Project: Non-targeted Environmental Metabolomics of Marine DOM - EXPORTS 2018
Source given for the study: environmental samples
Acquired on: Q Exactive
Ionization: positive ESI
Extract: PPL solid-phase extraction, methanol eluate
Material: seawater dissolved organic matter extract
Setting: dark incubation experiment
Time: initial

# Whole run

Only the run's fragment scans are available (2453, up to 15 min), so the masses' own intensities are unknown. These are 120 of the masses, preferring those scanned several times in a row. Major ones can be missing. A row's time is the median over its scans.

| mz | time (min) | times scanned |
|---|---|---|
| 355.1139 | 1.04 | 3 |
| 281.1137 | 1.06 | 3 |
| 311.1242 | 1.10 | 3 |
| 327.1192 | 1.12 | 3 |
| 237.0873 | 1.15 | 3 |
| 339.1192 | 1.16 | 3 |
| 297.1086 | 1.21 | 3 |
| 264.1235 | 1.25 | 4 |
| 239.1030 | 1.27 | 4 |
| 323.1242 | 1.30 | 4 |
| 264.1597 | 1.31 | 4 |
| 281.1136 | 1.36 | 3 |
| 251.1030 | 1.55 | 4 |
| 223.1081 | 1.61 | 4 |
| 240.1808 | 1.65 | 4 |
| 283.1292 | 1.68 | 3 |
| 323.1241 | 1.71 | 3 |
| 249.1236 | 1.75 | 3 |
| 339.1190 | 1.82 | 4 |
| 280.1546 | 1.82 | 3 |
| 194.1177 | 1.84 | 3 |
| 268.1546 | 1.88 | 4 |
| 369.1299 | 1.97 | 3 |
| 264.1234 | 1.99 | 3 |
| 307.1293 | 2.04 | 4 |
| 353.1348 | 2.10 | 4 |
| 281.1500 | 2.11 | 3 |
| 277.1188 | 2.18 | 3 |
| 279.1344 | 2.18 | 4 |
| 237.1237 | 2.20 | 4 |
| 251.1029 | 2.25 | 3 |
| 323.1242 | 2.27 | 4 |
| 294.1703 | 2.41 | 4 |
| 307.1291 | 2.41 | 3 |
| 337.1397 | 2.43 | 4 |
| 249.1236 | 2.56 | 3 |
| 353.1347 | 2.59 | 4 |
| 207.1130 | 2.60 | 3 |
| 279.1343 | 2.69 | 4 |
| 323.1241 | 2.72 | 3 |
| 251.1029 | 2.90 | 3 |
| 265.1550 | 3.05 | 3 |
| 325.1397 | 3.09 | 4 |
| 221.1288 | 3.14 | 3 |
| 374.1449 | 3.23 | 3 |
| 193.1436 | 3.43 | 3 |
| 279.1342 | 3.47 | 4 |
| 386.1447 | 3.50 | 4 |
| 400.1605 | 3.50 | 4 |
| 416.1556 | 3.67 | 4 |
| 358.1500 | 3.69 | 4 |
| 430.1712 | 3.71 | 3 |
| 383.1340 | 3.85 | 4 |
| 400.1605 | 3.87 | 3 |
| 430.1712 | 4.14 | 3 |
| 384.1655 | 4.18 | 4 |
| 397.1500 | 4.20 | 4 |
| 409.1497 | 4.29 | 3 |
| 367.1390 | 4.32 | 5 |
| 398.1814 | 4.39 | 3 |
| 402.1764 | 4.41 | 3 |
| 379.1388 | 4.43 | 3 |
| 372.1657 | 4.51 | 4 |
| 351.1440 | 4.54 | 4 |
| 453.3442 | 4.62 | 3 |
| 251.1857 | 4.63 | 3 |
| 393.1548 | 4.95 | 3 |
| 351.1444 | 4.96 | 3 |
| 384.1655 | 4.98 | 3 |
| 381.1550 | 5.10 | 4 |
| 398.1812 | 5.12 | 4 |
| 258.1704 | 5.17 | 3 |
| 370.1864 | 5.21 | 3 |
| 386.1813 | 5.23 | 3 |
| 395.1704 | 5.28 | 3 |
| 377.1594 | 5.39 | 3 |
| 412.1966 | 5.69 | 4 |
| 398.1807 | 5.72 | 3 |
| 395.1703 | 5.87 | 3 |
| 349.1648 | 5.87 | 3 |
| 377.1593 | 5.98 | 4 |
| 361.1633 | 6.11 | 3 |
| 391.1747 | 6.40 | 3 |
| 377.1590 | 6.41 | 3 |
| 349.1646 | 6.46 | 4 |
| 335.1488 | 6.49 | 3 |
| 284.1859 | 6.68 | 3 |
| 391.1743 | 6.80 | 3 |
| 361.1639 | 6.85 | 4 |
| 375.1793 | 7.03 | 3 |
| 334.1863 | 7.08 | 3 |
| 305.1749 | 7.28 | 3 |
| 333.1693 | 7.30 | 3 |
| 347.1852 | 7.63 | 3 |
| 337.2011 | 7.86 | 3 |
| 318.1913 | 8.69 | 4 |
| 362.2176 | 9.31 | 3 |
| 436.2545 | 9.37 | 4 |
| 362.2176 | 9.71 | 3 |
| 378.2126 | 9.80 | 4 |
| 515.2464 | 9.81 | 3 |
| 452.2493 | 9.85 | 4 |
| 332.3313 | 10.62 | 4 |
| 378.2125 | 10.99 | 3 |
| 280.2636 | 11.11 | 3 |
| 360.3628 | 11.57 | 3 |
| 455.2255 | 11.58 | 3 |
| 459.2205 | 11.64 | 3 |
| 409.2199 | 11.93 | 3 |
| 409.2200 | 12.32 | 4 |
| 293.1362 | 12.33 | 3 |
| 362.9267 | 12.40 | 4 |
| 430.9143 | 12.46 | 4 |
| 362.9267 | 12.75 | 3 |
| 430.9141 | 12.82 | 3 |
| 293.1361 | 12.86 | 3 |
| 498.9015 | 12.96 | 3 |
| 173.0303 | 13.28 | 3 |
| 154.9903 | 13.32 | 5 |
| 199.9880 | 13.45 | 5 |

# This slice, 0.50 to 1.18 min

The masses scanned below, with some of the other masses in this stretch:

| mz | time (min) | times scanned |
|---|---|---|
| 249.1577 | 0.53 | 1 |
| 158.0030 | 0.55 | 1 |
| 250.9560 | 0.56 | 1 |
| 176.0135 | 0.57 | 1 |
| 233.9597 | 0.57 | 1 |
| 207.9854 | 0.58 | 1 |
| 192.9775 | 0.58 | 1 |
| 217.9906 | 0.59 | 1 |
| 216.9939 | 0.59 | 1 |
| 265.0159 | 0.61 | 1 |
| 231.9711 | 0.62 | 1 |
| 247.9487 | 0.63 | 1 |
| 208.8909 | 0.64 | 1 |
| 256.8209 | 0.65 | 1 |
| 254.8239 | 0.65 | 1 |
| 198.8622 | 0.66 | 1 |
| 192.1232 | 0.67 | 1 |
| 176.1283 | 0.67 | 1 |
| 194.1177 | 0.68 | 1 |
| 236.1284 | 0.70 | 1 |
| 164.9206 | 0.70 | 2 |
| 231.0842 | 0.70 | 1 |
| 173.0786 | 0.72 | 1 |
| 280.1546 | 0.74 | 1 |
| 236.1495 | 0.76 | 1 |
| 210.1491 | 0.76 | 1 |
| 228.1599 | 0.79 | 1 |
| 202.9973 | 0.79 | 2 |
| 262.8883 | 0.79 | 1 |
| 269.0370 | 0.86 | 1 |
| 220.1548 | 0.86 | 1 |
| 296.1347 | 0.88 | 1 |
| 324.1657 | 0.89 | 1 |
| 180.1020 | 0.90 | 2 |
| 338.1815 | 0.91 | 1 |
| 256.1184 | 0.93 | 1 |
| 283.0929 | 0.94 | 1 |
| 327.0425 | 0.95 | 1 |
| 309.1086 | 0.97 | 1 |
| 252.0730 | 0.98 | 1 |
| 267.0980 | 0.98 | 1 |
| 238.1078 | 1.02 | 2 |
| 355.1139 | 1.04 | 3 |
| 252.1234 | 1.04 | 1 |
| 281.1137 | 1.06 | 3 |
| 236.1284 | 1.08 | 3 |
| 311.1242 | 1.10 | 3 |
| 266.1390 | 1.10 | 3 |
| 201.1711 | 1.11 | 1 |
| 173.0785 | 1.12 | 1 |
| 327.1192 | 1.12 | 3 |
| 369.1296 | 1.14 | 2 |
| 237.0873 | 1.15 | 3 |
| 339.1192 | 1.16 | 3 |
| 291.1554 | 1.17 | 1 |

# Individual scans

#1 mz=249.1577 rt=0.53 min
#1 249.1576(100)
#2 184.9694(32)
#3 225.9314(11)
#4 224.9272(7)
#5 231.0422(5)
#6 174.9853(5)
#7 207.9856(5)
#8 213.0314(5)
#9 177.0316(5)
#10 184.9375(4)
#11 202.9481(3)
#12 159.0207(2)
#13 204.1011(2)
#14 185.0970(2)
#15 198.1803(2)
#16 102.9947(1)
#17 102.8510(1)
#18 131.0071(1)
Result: Composition C12H22N2NaO2+; not identified further. This ion alone may not settle the call.

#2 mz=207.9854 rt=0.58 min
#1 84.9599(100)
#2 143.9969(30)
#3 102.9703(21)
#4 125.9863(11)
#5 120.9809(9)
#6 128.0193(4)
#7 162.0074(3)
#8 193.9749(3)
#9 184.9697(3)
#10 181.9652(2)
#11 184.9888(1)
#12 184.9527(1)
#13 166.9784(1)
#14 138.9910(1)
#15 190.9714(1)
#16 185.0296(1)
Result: Reads as inorganic or metal-containing ion. Estimated probability 0.80.

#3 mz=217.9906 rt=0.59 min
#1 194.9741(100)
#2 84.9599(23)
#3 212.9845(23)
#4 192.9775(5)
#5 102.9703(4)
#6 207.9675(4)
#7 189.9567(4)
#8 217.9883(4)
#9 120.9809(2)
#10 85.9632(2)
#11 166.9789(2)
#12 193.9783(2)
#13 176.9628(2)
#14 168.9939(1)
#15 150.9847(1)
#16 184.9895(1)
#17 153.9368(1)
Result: Reads as inorganic or metal-containing ion. Estimated probability 0.80.

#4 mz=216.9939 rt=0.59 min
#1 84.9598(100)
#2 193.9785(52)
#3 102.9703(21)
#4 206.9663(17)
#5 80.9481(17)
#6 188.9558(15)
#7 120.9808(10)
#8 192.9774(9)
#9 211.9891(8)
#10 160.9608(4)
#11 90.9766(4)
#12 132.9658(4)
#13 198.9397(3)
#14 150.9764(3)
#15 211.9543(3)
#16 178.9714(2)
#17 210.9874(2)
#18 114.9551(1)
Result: Reads as inorganic or metal-containing ion. Estimated probability 0.80.

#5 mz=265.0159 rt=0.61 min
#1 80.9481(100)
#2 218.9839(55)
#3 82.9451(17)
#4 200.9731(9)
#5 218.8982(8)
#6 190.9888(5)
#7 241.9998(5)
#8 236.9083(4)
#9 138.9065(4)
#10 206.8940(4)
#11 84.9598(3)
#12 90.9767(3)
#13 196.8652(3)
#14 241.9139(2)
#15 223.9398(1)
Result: Reads as inorganic or metal-containing ion. Estimated probability 0.80.

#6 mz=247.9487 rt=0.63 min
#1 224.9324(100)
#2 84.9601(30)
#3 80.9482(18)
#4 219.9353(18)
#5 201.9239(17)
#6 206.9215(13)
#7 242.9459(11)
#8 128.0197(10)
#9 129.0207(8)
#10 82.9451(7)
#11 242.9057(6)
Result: Reads as inorganic or metal-containing ion. Estimated probability 0.80.

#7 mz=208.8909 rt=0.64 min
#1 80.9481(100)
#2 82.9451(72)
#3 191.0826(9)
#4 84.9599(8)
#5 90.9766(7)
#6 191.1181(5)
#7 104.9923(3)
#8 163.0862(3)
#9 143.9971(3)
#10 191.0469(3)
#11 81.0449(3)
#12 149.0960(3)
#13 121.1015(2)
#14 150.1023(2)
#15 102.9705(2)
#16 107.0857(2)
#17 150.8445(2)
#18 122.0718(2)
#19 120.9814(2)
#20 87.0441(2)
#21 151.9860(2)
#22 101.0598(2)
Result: Reads as inorganic or metal-containing ion. Estimated probability 0.80.

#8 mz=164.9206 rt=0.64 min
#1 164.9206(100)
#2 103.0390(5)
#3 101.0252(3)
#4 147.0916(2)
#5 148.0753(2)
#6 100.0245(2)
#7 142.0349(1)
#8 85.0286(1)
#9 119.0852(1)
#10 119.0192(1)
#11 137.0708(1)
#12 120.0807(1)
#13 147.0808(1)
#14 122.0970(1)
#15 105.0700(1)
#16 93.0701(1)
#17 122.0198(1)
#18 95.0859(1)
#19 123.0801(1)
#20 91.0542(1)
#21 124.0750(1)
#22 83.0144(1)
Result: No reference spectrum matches. No formula scored well.

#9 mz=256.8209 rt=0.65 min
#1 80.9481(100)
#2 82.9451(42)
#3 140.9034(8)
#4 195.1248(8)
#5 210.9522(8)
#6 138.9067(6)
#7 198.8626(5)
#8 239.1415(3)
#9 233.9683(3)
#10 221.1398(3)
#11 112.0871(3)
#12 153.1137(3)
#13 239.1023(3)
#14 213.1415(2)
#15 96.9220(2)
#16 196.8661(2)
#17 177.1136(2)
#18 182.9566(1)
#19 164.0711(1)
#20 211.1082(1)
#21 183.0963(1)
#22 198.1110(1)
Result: Reads as inorganic or metal-containing ion. Estimated probability 0.80.

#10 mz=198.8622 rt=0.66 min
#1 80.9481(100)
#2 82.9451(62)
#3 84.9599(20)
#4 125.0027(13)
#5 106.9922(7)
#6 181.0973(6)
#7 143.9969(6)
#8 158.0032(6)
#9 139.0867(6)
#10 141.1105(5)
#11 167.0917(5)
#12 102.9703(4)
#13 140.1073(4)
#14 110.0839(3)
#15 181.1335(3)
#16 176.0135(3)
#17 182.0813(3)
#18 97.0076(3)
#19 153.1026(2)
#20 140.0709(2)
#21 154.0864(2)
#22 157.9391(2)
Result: Reads as inorganic or metal-containing ion. Estimated probability 0.80.

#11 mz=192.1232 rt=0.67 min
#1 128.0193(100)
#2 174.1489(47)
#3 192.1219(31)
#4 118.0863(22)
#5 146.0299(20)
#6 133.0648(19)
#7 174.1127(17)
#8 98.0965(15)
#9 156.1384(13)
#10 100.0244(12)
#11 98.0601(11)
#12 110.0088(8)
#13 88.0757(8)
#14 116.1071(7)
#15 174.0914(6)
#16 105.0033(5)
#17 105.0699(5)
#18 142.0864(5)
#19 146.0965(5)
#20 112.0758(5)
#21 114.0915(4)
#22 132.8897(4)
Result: Tentative composition C8H18NO4+.

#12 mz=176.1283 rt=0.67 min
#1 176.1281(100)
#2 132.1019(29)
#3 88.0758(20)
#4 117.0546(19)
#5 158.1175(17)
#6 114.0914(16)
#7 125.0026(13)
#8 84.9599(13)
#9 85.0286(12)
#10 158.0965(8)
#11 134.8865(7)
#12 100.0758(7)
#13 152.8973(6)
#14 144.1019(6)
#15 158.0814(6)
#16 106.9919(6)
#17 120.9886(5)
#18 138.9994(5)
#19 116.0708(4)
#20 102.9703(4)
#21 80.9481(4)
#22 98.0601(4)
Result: Ion C8H18NO3+, likely [M+H]+ of C8H17NO3; structure open. Estimated probability 0.80.
Annotated peaks:
- m/z 85.0286 C4H5O2+
- m/z 88.0758 C4H10NO+ (C4H8O2 lost)
- m/z 98.0601 C5H8NO+
- m/z 100.0758 C5H10NO+ (C3H8O2 lost)
- m/z 114.0914 C6H12NO+ (C2H6O2 lost)
- m/z 116.0708 C5H10NO2+ (C3H8O lost)
- m/z 117.0546 C5H9O3+ (C3H9N lost)
- m/z 132.1019 C6H14NO2+ (C2H4O lost)
- m/z 144.1019 C7H14NO2+ (CH4O lost)
- m/z 158.1175 C8H16NO2+ (H2O lost)
- m/z 176.1281 C8H18NO3+ precursor

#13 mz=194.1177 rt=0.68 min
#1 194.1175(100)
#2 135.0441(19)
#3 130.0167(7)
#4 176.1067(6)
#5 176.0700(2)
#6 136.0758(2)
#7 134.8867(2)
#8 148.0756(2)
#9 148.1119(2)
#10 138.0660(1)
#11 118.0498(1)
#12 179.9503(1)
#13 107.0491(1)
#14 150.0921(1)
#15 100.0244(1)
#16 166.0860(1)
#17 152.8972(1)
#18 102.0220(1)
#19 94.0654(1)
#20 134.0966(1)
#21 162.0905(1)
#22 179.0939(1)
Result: Ion C11H16NO2+, likely [M+H]+ of C11H15NO2; structure open. Estimated probability 0.81.
Annotated peaks:
- m/z 94.0654 C6H8N+ (C5H8O2 lost)
- m/z 107.0491 C7H7O+ (C4H9NO lost)
- m/z 134.0966 C9H12N+ (C2H4O2 lost)
- m/z 135.0441 C8H7O2+ (C3H9N lost)
- m/z 136.0758 C8H10NO+ (C3H6O lost)
- m/z 148.0756 C9H10NO+ (C2H6O lost)
- m/z 148.1119 C10H14N+ (CH2O2 lost)
- m/z 150.0921 C9H12NO+ (C2H4O lost)
- m/z 162.0905 C10H12NO+ (CH4O lost)
- m/z 166.0860 C9H12NO2+ (C2H4 lost)
- m/z 176.1067 C11H14NO+ (H2O lost)
- m/z 194.1175 C11H16NO2+ precursor

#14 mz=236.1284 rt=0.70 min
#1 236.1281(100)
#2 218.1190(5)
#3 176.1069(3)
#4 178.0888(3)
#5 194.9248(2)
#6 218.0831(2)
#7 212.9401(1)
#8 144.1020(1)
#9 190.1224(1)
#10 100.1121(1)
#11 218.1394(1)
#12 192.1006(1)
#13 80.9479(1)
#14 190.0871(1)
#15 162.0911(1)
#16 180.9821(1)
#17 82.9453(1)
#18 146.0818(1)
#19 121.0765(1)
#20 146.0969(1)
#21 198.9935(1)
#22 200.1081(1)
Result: Composition C13H18NO3+; not identified further.

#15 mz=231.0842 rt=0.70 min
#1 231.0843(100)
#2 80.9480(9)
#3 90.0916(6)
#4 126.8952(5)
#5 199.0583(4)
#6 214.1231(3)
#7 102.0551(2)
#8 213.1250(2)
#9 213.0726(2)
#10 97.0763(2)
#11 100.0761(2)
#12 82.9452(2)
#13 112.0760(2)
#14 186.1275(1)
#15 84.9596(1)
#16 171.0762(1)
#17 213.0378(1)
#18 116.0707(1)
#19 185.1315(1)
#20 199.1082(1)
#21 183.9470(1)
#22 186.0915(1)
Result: Tentative composition C8H16NaO6+. This spectrum alone may not be enough to confirm it.

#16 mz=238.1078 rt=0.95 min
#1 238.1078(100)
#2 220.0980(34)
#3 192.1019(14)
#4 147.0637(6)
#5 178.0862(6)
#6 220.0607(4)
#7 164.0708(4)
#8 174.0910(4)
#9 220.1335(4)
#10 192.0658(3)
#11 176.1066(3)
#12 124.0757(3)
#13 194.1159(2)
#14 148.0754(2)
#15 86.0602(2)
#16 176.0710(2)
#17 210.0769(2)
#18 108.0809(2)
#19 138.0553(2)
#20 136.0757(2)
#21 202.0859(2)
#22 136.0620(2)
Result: Composition C12H16NO4+; not identified further. Estimated probability 1.00.
Annotated peaks:
- m/z 86.0602 C4H8NO+ (C8H8O3 lost)
- m/z 108.0809 C7H10N+ (C5H6O4 lost)
- m/z 124.0757 C7H10NO+ (C5H6O3 lost)
- m/z 136.0757 C8H10NO+ (C4H6O3 lost)
- m/z 138.0553 C7H8NO2+ (C5H8O2 lost)
- m/z 148.0754 C9H10NO+ (C3H6O3 lost)
- m/z 164.0708 C9H10NO2+ (C3H6O2 lost)
- m/z 174.0910 C11H12NO+ (CH2O2 + H2O lost)
- m/z 176.0710 C10H10NO2+ (C2H6O2 lost)
- m/z 176.1066 C11H14NO+ (CH2O3 lost)
- m/z 178.0862 C10H12NO2+ (C2H4O2 lost)
- m/z 192.0658 C10H10NO3+ (C2H6O lost)
- m/z 192.1019 C11H14NO2+ (CH2O2 lost)
- m/z 202.0859 C12H12NO2+ (2 H2O lost)
- m/z 210.0769 C10H12NO4+ (C2H4 lost)
- m/z 220.0980 C12H14NO3+ (H2O lost)
- m/z 238.1078 C12H16NO4+ precursor

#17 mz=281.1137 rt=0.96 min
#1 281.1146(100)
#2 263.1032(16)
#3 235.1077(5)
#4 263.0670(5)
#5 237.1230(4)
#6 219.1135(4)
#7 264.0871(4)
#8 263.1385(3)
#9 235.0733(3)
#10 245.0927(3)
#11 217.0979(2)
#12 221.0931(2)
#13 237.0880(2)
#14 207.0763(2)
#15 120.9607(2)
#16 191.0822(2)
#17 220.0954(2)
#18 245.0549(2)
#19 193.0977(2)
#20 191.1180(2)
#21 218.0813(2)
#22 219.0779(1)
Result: Composition C13H17N2O5+; not identified further. Estimated probability 1.00.
Annotated peaks:
- m/z 191.0822 C10H11N2O2+ (C3H6O3 lost)
- m/z 191.1180 C11H15N2O+ (C2H2O4 lost)
- m/z 193.0977 C10H13N2O2+ (C3H4O3 lost)
- m/z 207.0763 C10H11N2O3+ (C3H6O2 lost)
- m/z 217.0979 C12H13N2O2+ (CH2O2 + H2O lost)
- m/z 218.0813 C12H12NO3+ (CH5NO2 lost)
- m/z 219.1135 C12H15N2O2+ (CH2O3 lost)
- m/z 221.0931 C11H13N2O3+ (C2H4O2 lost)
- m/z 235.1077 C12H15N2O3+ (CH2O2 lost)
- m/z 237.0880 C11H13N2O4+ (C2H4O lost)
- m/z 237.1230 C12H17N2O3+ (CO2 lost)
- m/z 245.0927 C13H13N2O3+ (2 H2O lost)
- m/z 263.1032 C13H15N2O4+ (H2O lost)
- m/z 264.0871 C13H14NO5+ (NH3 lost)
- m/z 281.1146 C13H17N2O5+ precursor

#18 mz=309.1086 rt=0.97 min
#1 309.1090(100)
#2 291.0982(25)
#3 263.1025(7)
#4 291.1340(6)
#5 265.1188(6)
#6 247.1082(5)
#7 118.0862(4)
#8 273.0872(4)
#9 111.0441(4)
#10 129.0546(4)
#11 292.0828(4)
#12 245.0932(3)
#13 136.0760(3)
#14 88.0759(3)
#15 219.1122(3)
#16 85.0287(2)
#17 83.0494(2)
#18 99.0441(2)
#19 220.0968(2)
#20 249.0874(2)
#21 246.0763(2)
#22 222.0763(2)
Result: Composition C14H17N2O6+; not identified further. Estimated probability 0.92.
Annotated peaks:
- m/z 83.0494 C5H7O+
- m/z 85.0287 C4H5O2+
- m/z 88.0759 C4H10NO+
- m/z 99.0441 C5H7O2+
- m/z 111.0441 C6H7O2+ (C8H10N2O4 lost)
- m/z 118.0862 C5H12NO2+ (C9H5NO4 lost)
- m/z 129.0546 C6H9O3+ (C8H8N2O3 lost)
- m/z 136.0760 C8H10NO+ (C6H7NO5 lost)
- m/z 219.1122 C12H15N2O2+ (C2H2O4 lost)
- m/z 220.0968 C12H14NO3+ (C2H3NO3 lost)
- m/z 222.0763 C11H12NO4+ (C3H5NO2 lost)
- m/z 245.0932 C13H13N2O3+ (CH2O2 + H2O lost)
- m/z 246.0763 C13H12NO4+ (CH5NO2 lost)
- m/z 247.1082 C13H15N2O3+ (CH2O3 lost)
- m/z 249.0874 C12H13N2O4+ (C2H4O2 lost)
- m/z 263.1025 C13H15N2O4+ (CH2O2 lost)
- m/z 265.1188 C13H17N2O4+ (CO2 lost)
- m/z 273.0872 C14H13N2O4+ (2 H2O lost)
- m/z 291.0982 C14H15N2O5+ (H2O lost)
- m/z 292.0828 C14H14NO6+ (NH3 lost)
- m/z 309.1090 C14H17N2O6+ precursor

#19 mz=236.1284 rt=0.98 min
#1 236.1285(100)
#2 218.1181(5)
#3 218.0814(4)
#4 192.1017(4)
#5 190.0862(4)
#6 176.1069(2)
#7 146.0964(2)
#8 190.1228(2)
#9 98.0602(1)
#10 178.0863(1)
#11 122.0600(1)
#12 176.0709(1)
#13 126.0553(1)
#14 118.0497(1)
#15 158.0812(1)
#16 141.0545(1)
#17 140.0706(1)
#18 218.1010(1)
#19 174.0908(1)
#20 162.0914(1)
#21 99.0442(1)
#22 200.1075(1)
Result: Composition C13H18NO3+; not identified further. Estimated probability 1.00.
Annotated peaks:
- m/z 98.0602 C5H8NO+ (C8H10O2 lost)
- m/z 99.0442 C5H7O2+ (C8H11NO lost)
- m/z 118.0497 C4H8NO3+ (C9H10 lost)
- m/z 122.0600 C7H8NO+ (C6H10O2 lost)
- m/z 126.0553 C6H8NO2+ (C7H10O lost)
- m/z 140.0706 C7H10NO2+ (C6H8O lost)
- m/z 141.0545 C7H9O3+ (C6H9N lost)
- m/z 146.0964 C10H12N+ (C3H6O3 lost)
- m/z 158.0812 C7H12NO3+ (C6H6 lost)
- m/z 162.0914 C10H12NO+ (C3H6O2 lost)
- m/z 174.0908 C11H12NO+ (C2H6O2 lost)
- m/z 176.0709 C10H10NO2+ (C3H8O lost)
- m/z 176.1069 C11H14NO+ (C2H4O2 lost)
- m/z 178.0863 C10H12NO2+ (C3H6O lost)
- m/z 190.0862 C11H12NO2+ (C2H6O lost)
- m/z 190.1228 C12H16NO+ (CH2O2 lost)
- m/z 192.1017 C11H14NO2+ (C2H4O lost)
- m/z 200.1075 C13H14NO+ (2 H2O lost)
- m/z 218.1181 C13H16NO2+ (H2O lost)
- m/z 236.1285 C13H18NO3+ precursor
Chance of each structure for C13H17NO3 [M+H]+:
- Virosine B, O=C1C=C2CC3C(O)CC2(O1)C1CCCCN31 16%
- O=C1C=C2CC(O)C3CC2(O1)C1CCCCN31 4%
- O=C1C=C2C(O)CC3CC2(O1)C1CCCCN31 3%
- not listed 77%

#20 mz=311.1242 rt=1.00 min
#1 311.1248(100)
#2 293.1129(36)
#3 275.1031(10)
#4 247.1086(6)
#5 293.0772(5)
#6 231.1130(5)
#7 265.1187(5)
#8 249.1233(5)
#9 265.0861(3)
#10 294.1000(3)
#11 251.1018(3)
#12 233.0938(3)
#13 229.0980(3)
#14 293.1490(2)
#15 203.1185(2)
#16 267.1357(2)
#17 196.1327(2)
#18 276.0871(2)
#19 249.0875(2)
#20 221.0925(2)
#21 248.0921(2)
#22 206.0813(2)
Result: Ion C14H19N2O6+, likely [M+H]+ of C14H18N2O6; structure open. Estimated probability 0.84.
Annotated peaks:
- m/z 196.1327 C11H18NO2+ (C3HNO4 lost)
- m/z 203.1185 C12H15N2O+ (C2H4O5 lost)
- m/z 206.0813 C11H12NO3+ (C3H7NO3 lost)
- m/z 221.0925 C11H13N2O3+ (C3H6O3 lost)
- m/z 229.0980 C13H13N2O2+
- m/z 231.1130 C13H15N2O2+ (CH4O4 lost)
- m/z 247.1086 C13H15N2O3+ (CH2O2 + H2O lost)
- m/z 248.0921 C13H14NO4+ (CH5NO2 lost)
- m/z 249.0875 C12H13N2O4+ (C2H6O2 lost)
- m/z 249.1233 C13H17N2O3+ (CH2O3 lost)
- m/z 265.1187 C13H17N2O4+ (CH2O2 lost)
- m/z 275.1031 C14H15N2O4+ (2 H2O lost)
- m/z 276.0871 C14H14NO5+ (H2O + NH3 lost)
- m/z 293.1129 C14H17N2O5+ (H2O lost)
- m/z 311.1248 C14H19N2O6+ precursor

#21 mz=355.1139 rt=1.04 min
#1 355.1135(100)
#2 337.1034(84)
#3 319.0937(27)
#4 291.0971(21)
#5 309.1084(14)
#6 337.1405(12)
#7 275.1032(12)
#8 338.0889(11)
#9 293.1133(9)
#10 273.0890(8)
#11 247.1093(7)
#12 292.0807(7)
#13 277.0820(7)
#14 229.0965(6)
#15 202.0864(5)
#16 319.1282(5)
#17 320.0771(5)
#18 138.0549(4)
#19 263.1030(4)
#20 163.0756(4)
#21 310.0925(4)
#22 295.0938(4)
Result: Ion C15H19N2O8+, likely [M+H]+ of C15H18N2O8; structure open. Estimated probability 0.88.
Annotated peaks:
- m/z 138.0549 C7H8NO2+
- m/z 163.0756 C10H11O2+ (C5H8N2O6 lost)
- m/z 202.0864 C12H12NO2+ (C3H7NO6 lost)
- m/z 229.0965 C13H13N2O2+ (C2H6O6 lost)
- m/z 263.1030 C13H15N2O4+ (C2H4O4 lost)
- m/z 275.1032 C14H15N2O4+ (CH4O4 lost)
- m/z 277.0820 C13H13N2O5+ (C2H6O3 lost)
- m/z 291.0971 C14H15N2O5+ (CH2O2 + H2O lost)
- m/z 293.1133 C14H17N2O5+ (CH2O3 lost)
- m/z 295.0938 C13H15N2O6+ (C2H4O2 lost)
- m/z 309.1084 C14H17N2O6+ (CH2O2 lost)
- m/z 310.0925 C14H16NO7+ (CH3NO lost)
- m/z 319.0937 C15H15N2O6+ (2 H2O lost)
- m/z 320.0771 C15H14NO7+ (H2O + NH3 lost)
- m/z 337.1034 C15H17N2O7+ (H2O lost)
- m/z 355.1135 C15H19N2O8+ precursor

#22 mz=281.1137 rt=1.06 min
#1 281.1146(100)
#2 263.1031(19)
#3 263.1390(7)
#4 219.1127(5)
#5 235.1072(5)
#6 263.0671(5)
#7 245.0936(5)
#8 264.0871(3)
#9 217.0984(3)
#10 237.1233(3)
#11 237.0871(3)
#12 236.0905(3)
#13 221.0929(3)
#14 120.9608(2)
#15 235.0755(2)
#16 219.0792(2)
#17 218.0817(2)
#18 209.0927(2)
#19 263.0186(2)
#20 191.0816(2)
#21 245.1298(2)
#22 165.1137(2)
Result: Composition C13H17N2O5+; not identified further. Estimated probability 1.00.
Annotated peaks:
- m/z 191.0816 C10H11N2O2+ (C3H6O3 lost)
- m/z 209.0927 C10H13N2O3+ (C3H4O2 lost)
- m/z 218.0817 C12H12NO3+ (CH5NO2 lost)
- m/z 219.1127 C12H15N2O2+ (CH2O3 lost)
- m/z 221.0929 C11H13N2O3+ (C2H4O2 lost)
- m/z 235.1072 C12H15N2O3+ (CH2O2 lost)
- m/z 237.0871 C11H13N2O4+ (C2H4O lost)
- m/z 237.1233 C12H17N2O3+ (CO2 lost)
- m/z 263.1031 C13H15N2O4+ (H2O lost)
- m/z 264.0871 C13H14NO5+ (NH3 lost)
- m/z 281.1146 C13H17N2O5+ precursor

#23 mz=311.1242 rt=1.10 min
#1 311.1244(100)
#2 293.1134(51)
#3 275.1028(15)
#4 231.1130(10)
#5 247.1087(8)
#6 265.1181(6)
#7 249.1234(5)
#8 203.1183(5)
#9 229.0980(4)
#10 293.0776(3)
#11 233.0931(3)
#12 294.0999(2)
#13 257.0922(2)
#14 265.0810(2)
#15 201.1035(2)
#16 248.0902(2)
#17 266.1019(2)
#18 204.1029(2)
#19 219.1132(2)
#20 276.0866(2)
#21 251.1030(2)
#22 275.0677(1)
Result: Ion C14H19N2O6+, likely [M+H]+ of C14H18N2O6; structure open. Estimated probability 0.91.
Annotated peaks:
- m/z 203.1183 C12H15N2O+ (C2H4O5 lost)
- m/z 229.0980 C13H13N2O2+
- m/z 231.1130 C13H15N2O2+ (CH4O4 lost)
- m/z 233.0931 C12H13N2O3+ (C2H6O3 lost)
- m/z 247.1087 C13H15N2O3+ (CH2O2 + H2O lost)
- m/z 249.1234 C13H17N2O3+ (CH2O3 lost)
- m/z 265.1181 C13H17N2O4+ (CH2O2 lost)
- m/z 275.1028 C14H15N2O4+ (2 H2O lost)
- m/z 293.1134 C14H17N2O5+ (H2O lost)
- m/z 311.1244 C14H19N2O6+ precursor
Chance of each structure for C14H18N2O6 [M+H]+:
- O=C(O)CCCNC1=CC(=O)C(NCCCC(=O)O)=CC1=O 14%
- O=C(O)CCCCNC=CC1=CC(C(=O)O)=NC(C(=O)O)C1 (in silico) 6%
- not listed 80%

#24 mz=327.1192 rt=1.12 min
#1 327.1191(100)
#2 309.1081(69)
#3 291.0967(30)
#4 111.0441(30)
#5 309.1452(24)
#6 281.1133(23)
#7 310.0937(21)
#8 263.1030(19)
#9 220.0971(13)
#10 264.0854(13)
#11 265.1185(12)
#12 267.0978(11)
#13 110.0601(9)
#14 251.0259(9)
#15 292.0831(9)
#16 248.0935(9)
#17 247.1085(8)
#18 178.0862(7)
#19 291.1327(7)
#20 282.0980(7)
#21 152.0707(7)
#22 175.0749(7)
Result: Composition C14H19N2O7+; not identified further. Estimated probability 0.95.
Annotated peaks:
- m/z 110.0601 C6H8NO+
- m/z 111.0441 C6H7O2+
- m/z 152.0707 C8H10NO2+ (C6H9NO5 lost)
- m/z 175.0749 C11H11O2+ (C3H8N2O5 lost)
- m/z 178.0862 C10H12NO2+ (C4H7NO5 lost)
- m/z 220.0971 C12H14NO3+ (C2H5NO4 lost)
- m/z 247.1085 C13H15N2O3+ (CH4O4 lost)
- m/z 263.1030 C13H15N2O4+ (CH2O2 + H2O lost)
- m/z 265.1185 C13H17N2O4+ (CH2O3 lost)
- m/z 267.0978 C12H15N2O5+ (C2H4O2 lost)
- m/z 281.1133 C13H17N2O5+ (CH2O2 lost)
- m/z 282.0980 C13H16NO6+ (CH3NO lost)
- m/z 309.1081 C14H17N2O6+ (H2O lost)
- m/z 327.1191 C14H19N2O7+ precursor

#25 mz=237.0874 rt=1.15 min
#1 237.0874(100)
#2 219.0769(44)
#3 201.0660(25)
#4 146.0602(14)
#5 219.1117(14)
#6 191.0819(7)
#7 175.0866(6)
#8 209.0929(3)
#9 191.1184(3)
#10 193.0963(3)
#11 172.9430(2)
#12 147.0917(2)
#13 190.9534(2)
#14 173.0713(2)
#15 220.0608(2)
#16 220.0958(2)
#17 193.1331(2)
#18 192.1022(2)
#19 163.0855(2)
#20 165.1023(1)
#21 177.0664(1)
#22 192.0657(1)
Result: Composition C11H13N2O4+; not identified further. Estimated probability 1.00.
Annotated peaks:
- m/z 146.0602 C9H8NO+ (C2H5NO3 lost)
- m/z 147.0917 C9H11N2+ (C2H2O4 lost)
- m/z 173.0713 C10H9N2O+ (CH2O2 + H2O lost)
- m/z 175.0866 C10H11N2O+ (CH2O3 lost)
- m/z 191.0819 C10H11N2O2+ (CH2O2 lost)
- m/z 201.0660 C11H9N2O2+ (2 H2O lost)
- m/z 209.0929 C10H13N2O3+ (CO lost)
- m/z 219.0769 C11H11N2O3+ (H2O lost)
- m/z 220.0608 C11H10NO4+ (NH3 lost)
- m/z 237.0874 C11H13N2O4+ precursor

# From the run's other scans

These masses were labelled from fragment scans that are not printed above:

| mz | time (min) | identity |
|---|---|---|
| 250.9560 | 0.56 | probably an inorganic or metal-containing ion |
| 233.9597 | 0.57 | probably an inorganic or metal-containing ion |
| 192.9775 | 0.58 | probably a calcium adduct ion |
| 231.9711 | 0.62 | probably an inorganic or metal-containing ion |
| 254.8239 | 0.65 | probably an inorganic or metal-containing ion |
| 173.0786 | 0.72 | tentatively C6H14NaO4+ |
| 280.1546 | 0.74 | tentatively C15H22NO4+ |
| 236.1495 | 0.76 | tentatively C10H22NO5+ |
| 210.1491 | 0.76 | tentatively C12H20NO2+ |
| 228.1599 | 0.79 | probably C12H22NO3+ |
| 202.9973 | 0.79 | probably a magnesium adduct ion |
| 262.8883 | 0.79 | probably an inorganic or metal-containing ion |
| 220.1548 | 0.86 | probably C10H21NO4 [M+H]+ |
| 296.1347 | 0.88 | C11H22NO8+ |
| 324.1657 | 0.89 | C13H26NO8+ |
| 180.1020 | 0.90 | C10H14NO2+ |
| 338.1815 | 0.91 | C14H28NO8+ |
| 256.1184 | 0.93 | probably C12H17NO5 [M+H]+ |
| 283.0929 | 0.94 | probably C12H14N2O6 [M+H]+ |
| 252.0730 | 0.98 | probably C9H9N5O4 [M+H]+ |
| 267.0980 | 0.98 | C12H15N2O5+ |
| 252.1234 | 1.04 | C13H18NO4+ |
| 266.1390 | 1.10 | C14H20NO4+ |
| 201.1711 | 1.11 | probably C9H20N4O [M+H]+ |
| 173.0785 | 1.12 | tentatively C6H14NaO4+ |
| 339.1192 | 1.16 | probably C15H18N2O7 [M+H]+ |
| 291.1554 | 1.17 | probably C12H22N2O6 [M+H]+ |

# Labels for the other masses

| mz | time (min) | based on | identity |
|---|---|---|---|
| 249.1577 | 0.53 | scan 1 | probably C12H22N2NaO2+ |
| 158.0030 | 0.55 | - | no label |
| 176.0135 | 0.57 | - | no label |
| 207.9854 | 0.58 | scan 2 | probably an inorganic or metal-containing ion |
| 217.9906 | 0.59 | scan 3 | probably an inorganic or metal-containing ion |
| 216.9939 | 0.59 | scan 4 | probably an inorganic or metal-containing ion |
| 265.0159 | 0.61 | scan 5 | probably an inorganic or metal-containing ion |
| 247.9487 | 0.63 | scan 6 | probably an inorganic or metal-containing ion |
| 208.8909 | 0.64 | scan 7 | probably an inorganic or metal-containing ion |
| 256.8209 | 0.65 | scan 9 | probably an inorganic or metal-containing ion |
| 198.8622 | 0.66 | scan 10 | probably an inorganic or metal-containing ion |
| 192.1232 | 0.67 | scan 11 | tentatively C8H18NO4+ |
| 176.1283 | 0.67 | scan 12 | probably C8H17NO3 [M+H]+ |
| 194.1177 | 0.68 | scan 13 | probably C11H15NO2 [M+H]+ |
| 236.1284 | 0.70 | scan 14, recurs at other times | probably C13H18NO3+ (perhaps background, or a peak's tail) |
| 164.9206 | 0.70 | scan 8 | no label |
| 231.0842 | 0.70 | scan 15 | tentatively C8H16NaO6+ |
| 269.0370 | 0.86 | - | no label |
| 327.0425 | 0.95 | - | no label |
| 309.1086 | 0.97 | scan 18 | C14H17N2O6+ |
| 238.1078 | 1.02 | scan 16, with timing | probably [M+H-H2O]+ of the molecule that gives 256.1184 (C12H17NO5) |
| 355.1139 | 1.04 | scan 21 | probably C15H18N2O8 [M+H]+ |
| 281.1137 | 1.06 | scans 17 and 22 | C13H17N2O5+ |
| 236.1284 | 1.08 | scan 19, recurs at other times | C13H18NO3+ (perhaps background, or a peak's tail) |
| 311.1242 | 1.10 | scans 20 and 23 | probably C14H18N2O6 [M+H]+ |
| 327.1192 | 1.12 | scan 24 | C14H19N2O7+ |
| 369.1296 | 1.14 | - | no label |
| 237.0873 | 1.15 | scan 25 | C11H13N2O4+ |

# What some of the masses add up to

- At 0.93 min, 2 masses probably come from one molecule, C12H17NO5: 256.1184 [M+H]+ and 238.1078 [M+H-H2O]+.